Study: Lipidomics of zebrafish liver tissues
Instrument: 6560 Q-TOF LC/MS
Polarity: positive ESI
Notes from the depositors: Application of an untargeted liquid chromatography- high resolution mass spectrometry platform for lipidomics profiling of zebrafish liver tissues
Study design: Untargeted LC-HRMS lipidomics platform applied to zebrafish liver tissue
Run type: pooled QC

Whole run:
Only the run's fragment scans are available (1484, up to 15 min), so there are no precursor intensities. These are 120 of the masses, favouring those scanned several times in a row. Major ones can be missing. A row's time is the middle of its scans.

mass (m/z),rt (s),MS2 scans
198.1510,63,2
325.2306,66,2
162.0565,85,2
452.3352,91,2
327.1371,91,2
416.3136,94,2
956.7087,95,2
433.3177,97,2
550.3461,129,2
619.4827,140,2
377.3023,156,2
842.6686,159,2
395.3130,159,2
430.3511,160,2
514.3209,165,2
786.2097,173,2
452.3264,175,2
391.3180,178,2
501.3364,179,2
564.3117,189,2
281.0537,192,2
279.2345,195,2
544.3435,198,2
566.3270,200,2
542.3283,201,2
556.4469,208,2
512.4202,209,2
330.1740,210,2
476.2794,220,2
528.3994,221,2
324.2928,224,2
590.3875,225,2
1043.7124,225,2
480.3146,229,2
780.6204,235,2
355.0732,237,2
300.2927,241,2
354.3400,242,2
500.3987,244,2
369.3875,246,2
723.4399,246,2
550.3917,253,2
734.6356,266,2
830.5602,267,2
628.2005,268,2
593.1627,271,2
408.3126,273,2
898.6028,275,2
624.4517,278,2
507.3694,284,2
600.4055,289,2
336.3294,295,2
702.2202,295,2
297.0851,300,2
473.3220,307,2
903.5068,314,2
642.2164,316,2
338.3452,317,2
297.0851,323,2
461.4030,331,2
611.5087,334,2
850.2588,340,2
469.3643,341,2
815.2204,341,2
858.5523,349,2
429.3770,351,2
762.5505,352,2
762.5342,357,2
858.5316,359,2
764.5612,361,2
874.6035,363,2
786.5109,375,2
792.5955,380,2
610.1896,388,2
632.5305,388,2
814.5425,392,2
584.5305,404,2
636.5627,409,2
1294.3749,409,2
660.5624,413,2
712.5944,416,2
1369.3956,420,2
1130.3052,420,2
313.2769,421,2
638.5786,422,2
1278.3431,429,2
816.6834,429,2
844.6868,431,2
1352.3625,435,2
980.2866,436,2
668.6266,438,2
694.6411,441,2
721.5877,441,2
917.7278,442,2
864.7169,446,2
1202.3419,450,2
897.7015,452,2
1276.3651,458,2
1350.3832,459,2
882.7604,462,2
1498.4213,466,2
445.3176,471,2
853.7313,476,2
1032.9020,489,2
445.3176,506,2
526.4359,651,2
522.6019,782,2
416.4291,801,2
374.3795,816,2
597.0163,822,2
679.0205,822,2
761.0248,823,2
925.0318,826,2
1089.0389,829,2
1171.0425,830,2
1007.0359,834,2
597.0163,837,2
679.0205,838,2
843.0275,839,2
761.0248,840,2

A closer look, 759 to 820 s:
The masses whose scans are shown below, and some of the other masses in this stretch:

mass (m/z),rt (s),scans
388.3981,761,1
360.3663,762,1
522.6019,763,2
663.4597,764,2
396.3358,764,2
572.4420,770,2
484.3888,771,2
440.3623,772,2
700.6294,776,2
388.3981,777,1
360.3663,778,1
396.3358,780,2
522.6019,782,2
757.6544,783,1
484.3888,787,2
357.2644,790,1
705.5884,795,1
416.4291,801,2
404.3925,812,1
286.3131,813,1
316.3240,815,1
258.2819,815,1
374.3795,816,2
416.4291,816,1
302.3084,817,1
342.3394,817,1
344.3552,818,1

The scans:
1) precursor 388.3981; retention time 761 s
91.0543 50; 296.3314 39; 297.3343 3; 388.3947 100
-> [M]+ of C27H50N: N-Benzyldimethylstearyl ammonium, CCCCCCCCCCCCCCCCCC[N+](C)(C)Cc1ccccc1, or an isomer much like it.
Assigned peaks: 91.0543: C7H7+; 296.3314: C20H42N+; 388.3947: C27H50N+ (precursor)

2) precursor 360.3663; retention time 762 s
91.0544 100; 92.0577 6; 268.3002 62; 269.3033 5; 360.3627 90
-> [M]+ of C25H46N: Cetalkonium, CCCCCCCCCCCCCCCC[N+](C)(C)Cc1ccccc1, or an isomer much like it. Class: Benzene and substituted derivatives.
Assigned peaks: 91.0544: C7H7+; 268.3002: C18H38N+; 360.3627: C25H46N+ (precursor)

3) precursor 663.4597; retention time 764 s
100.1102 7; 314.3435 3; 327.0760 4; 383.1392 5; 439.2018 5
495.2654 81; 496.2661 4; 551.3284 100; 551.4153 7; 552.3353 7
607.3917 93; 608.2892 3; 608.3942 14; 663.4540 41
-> [M+H]+, C42H63O4P, CC(C)(C)c1ccc(OP(=O)(Oc2ccc(C(C)(C)C)cc2C(C)(C)C)Oc2ccc(C(C)(C)C)cc2C(C)(C)C)c(C(C)(C)C)c1, Tris(2,4-di-tert-butylphenyl)phosphate [level 2].
Assigned peaks: 383.1392: C22H24O4P+; 439.2018: C26H32O4P+; 495.2654: C30H40O4P+; 551.3284: C34H48O4P+; 663.4540: C42H64O4P+ (precursor)

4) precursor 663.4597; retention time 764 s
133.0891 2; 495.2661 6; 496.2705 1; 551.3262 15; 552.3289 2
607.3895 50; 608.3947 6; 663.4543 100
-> Tentative: Tris(2,4-di-tert-butylphenyl)phosphate (C42H63O4P, [M+H]+), CC(C)(C)c1ccc(OP(=O)(Oc2ccc(C(C)(C)C)cc2C(C)(C)C)Oc2ccc(C(C)(C)C)cc2C(C)(C)C)c(C(C)(C)C)c1, or a close isomer.
Assigned peaks: 495.2661: C30H40O4P+; 551.3262: C34H48O4P+; 607.3895: C38H56O4P+; 663.4543: C42H64O4P+ (precursor)

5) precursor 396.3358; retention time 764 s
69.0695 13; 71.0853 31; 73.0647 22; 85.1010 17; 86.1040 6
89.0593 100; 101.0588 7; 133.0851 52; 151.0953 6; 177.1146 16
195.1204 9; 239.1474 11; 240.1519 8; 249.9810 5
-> C20H46NO6+; most likely C20H42O6 as [M+NH4]+. No structure assigned. Class: Organooxygen compounds.
Assigned peaks: 69.0695: C5H9+; 71.0853: C5H11+; 73.0647: C4H9O+; 85.1010: C6H13+; 89.0593: C4H9O2+; 101.0588: C5H9O2+; 133.0851: C6H13O3+; 151.0953: C6H15O4+
Ranked candidates for C20H42O6 [M+NH4]+: 2-[2-[2-[2-(2-decoxyethoxy)ethoxy]ethoxy]ethoxy]ethanol, CCCCCCCCCCOCCOCCOCCOCCOCCO: 52%; CCCCC(C)CCCCOCCOCCOCCOCCOCCO: 6%; CCCCCCC(C)CCOCCOCCOCCOCCOCCO: 5%; CC(C)CCCCCCCOCCOCCOCCOCCOCCO: 4%; CCCCCC(C)CCCOCCOCCOCCOCCOCCO: 4%; none of these: 29%

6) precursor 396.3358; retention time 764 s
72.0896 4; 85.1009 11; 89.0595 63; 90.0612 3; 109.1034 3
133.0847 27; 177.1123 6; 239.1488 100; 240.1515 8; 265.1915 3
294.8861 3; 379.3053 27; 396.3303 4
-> C20H46NO6+; most likely C20H42O6 as [M+NH4]+. No structure assigned.
Assigned peaks: 85.1009: C6H13+; 89.0595: C4H9O2+; 133.0847: C6H13O3+; 177.1123: C8H17O4+; 239.1488: C10H23O6+; 379.3053: C20H43O6+; 396.3303: C20H46NO6+ (precursor)
Ranked candidates for C20H42O6 [M+NH4]+: 2-[2-[2-[2-(2-decoxyethoxy)ethoxy]ethoxy]ethoxy]ethanol, CCCCCCCCCCOCCOCCOCCOCCOCCO: 55%; CCCCC(C)CCCCOCCOCCOCCOCCOCCO: 6%; CCCCCC(CCC)COCCOCCOCCOCCOCCO: 4%; none of these: 35%

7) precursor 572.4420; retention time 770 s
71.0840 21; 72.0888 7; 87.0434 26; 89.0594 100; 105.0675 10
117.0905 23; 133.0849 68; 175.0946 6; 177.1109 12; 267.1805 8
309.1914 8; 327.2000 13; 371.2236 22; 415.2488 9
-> C28H62NO10+; most likely C28H58O10 as [M+NH4]+. No structure assigned. Class: Organooxygen compounds.
Assigned peaks: 87.0434: C4H7O2+; 89.0594: C4H9O2+; 117.0905: C6H13O2+; 133.0849: C6H13O3+; 177.1109: C8H17O4+; 267.1805: C12H27O6+; 327.2000: C14H31O8+
Ranked candidates for C28H58O10 [M+NH4]+: CCCCCCCCCCOCCOCCOCCOCCOCCOCCOCCOCCOCCO: 7%; CCCCCCC(CCC)OCCOCCOCCOCCOCCOCCOCCOCCOCCO: 5%; CCCCCCCCC(C)OCCOCCOCCOCCOCCOCCOCCOCCOCCO (in silico): 4%; none of these: 84%

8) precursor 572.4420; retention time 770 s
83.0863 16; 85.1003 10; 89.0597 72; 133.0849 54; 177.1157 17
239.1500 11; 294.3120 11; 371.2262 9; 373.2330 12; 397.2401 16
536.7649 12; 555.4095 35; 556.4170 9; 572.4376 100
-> C28H62NO10+; most likely C28H58O10 as [M+NH4]+. No structure assigned.
Assigned peaks: 85.1003: C6H13+; 89.0597: C4H9O2+; 133.0849: C6H13O3+; 371.2262: C16H35O9+; 555.4095: C28H59O10+; 572.4376: C28H62NO10+ (precursor)
Ranked candidates for C28H58O10 [M+NH4]+: CCCCCCCCCCOCCOCCOCCOCCOCCOCCOCCOCCOCCO: 38%; none of these: 62%

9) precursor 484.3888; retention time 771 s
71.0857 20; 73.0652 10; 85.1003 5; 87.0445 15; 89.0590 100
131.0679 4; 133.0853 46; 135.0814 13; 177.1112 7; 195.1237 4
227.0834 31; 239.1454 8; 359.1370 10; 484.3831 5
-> C24H54NO8+; most likely C24H50O8 as [M+NH4]+. No structure assigned.
Assigned peaks: 71.0857: C5H11+; 73.0652: C4H9O+; 85.1003: C6H13+; 87.0445: C4H7O2+; 89.0590: C4H9O2+; 133.0853: C6H13O3+; 177.1112: C8H17O4+; 484.3831: C24H54NO8+ (precursor)

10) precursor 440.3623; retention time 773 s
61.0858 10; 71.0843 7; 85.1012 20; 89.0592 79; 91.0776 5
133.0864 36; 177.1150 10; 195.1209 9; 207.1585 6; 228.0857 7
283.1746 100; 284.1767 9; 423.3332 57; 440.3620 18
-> Tentatively CCCCCCCCCCOCCOCCOCCOCCOCCOCCO or a related isomer (C22H46O7, [M+NH4]+). A better scan would help confirm this.
Assigned peaks: 85.1012: C6H13+; 89.0592: C4H9O2+; 133.0864: C6H13O3+; 207.1585: C10H23O4+; 283.1746: C12H27O7+; 440.3620: C22H50NO7+ (precursor)

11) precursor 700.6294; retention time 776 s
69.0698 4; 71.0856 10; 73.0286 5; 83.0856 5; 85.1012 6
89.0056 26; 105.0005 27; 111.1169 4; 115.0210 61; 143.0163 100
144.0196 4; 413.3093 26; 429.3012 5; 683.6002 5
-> By mass alone: 85.1012 C6H13+, 71.0856 C5H11+.

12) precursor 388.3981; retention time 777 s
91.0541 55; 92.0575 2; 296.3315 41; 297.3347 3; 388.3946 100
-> [M]+ of C27H50N: N-Benzyldimethylstearyl ammonium, CCCCCCCCCCCCCCCCCC[N+](C)(C)Cc1ccccc1, or an isomer much like it.
Assigned peaks: 91.0541: C7H7+; 388.3946: C27H50N+ (precursor)

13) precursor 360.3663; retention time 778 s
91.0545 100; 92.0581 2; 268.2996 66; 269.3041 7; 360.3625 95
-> [M]+ of C25H46N: Cetalkonium, CCCCCCCCCCCCCCCC[N+](C)(C)Cc1ccccc1, or an isomer much like it.
Assigned peaks: 91.0545: C7H7+; 268.2996: C18H38N+; 360.3625: C25H46N+ (precursor)

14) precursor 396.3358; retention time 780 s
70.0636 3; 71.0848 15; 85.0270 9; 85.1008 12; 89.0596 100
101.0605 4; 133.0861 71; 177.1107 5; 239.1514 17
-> C20H46NO6+; most likely C20H42O6 as [M+NH4]+. No structure assigned.
Assigned peaks: 71.0848: C5H11+; 85.1008: C6H13+; 89.0596: C4H9O2+; 133.0861: C6H13O3+
Ranked candidates for C20H42O6 [M+NH4]+: 2-[2-[2-[2-(2-decoxyethoxy)ethoxy]ethoxy]ethoxy]ethanol, CCCCCCCCCCOCCOCCOCCOCCOCCO: 54%; CCCCC(C)CCCCOCCOCCOCCOCCOCCO: 6%; CCCCCC(CCC)COCCOCCOCCOCCOCCO: 4%; none of these: 36%

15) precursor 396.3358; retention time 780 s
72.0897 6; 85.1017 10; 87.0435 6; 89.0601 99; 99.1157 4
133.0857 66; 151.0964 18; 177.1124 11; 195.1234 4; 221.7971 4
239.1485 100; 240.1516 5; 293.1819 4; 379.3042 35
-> C20H46NO6+; most likely C20H42O6 as [M+NH4]+. No structure assigned. Class: Organooxygen compounds.
Assigned peaks: 85.1017: C6H13+; 87.0435: C4H7O2+; 89.0601: C4H9O2+; 133.0857: C6H13O3+; 151.0964: C6H15O4+; 177.1124: C8H17O4+; 239.1485: C10H23O6+; 379.3042: C20H43O6+
Ranked candidates for C20H42O6 [M+NH4]+: 2-[2-[2-[2-(2-decoxyethoxy)ethoxy]ethoxy]ethoxy]ethanol, CCCCCCCCCCOCCOCCOCCOCCOCCO: 56%; CCCCC(C)CCCCOCCOCCOCCOCCOCCO: 6%; CCCCCC(CCC)COCCOCCOCCOCCOCCO: 4%; none of these: 34%

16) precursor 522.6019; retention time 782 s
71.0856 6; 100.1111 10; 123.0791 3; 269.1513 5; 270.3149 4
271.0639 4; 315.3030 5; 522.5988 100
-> The ion is C36H76N+. Class: Organonitrogen compounds.
Assigned peaks: 71.0856: C5H11+; 100.1111: C6H14N+; 270.3149: C18H40N+; 522.5988: C36H76N+ (precursor)

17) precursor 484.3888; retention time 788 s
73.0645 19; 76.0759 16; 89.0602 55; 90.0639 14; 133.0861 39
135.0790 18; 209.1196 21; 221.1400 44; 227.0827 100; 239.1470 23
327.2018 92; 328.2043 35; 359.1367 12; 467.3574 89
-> The ion is C24H54NO8+.

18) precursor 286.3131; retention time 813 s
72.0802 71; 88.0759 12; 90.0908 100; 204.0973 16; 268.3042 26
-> C18H40NO+; most likely C18H39NO as [M+H]+. No structure assigned.
Assigned peaks: 72.0802: C4H10N+; 88.0759: C4H10NO+; 90.0908: C4H12NO+

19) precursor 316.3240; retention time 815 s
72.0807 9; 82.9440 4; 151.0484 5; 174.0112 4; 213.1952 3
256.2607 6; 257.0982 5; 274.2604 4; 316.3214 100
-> C19H42NO2+; most likely C19H41NO2 as [M+H]+. No structure assigned.

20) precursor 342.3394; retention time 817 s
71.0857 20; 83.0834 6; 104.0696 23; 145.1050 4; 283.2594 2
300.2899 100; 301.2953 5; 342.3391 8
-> The ion is C21H44NO2+.
Assigned peaks: 71.0857: C5H11+; 104.0696: C4H10NO2+; 300.2899: C18H38NO2+; 342.3391: C21H44NO2+ (precursor)

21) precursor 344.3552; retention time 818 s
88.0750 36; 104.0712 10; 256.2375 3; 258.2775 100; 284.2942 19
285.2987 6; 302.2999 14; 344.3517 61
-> Tentative composition C21H46NO2+.

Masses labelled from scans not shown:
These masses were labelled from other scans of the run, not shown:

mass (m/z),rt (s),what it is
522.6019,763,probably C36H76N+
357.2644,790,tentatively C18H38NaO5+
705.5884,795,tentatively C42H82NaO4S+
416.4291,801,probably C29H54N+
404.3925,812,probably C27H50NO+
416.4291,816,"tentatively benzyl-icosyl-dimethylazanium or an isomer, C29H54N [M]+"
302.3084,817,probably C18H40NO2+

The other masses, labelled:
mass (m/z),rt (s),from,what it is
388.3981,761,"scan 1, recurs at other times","N-Benzyldimethylstearyl ammonium or an isomer, C27H50N [M]+, usually a lab contaminant (perhaps background, or a peak's tail)"
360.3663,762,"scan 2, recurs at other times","Cetalkonium or an isomer, C25H46N [M]+, usually a lab contaminant (perhaps background, or a peak's tail)"
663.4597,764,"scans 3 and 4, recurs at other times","putatively Tris(2,4-di-tert-butylphenyl)phosphate, C42H63O4P [M+H]+, usually a lab contaminant (perhaps background, or a peak's tail)"
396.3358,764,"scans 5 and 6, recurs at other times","probably C20H42O6 [M+NH4]+ (perhaps background, or a peak's tail)"
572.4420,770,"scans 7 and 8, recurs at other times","probably C28H58O10 [M+NH4]+ (perhaps background, or a peak's tail)"
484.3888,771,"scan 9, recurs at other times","probably C24H50O8 [M+NH4]+ (perhaps background, or a peak's tail)"
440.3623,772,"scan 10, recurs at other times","tentatively CCCCCCCCCCOCCOCCOCCOCCOCCOCCO or an isomer, C22H46O7 [M+NH4]+, usually a lab contaminant (perhaps background, or a peak's tail)"
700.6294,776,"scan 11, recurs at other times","unknown (perhaps background, or a peak's tail)"
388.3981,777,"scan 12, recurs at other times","N-Benzyldimethylstearyl ammonium or an isomer, C27H50N [M]+, usually a lab contaminant (perhaps background, or a peak's tail)"
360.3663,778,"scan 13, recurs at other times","Cetalkonium or an isomer, C25H46N [M]+, usually a lab contaminant (perhaps background, or a peak's tail)"
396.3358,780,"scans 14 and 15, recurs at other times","probably C20H42O6 [M+NH4]+ (perhaps background, or a peak's tail)"
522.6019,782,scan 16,C36H76N+
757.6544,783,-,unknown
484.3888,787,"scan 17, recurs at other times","probably C24H54NO8+ (perhaps background, or a peak's tail)"
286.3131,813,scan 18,probably C18H39NO [M+H]+
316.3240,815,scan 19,probably C19H41NO2 [M+H]+
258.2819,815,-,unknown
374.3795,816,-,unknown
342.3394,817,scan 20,C21H44NO2+
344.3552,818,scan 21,tentatively C21H46NO2+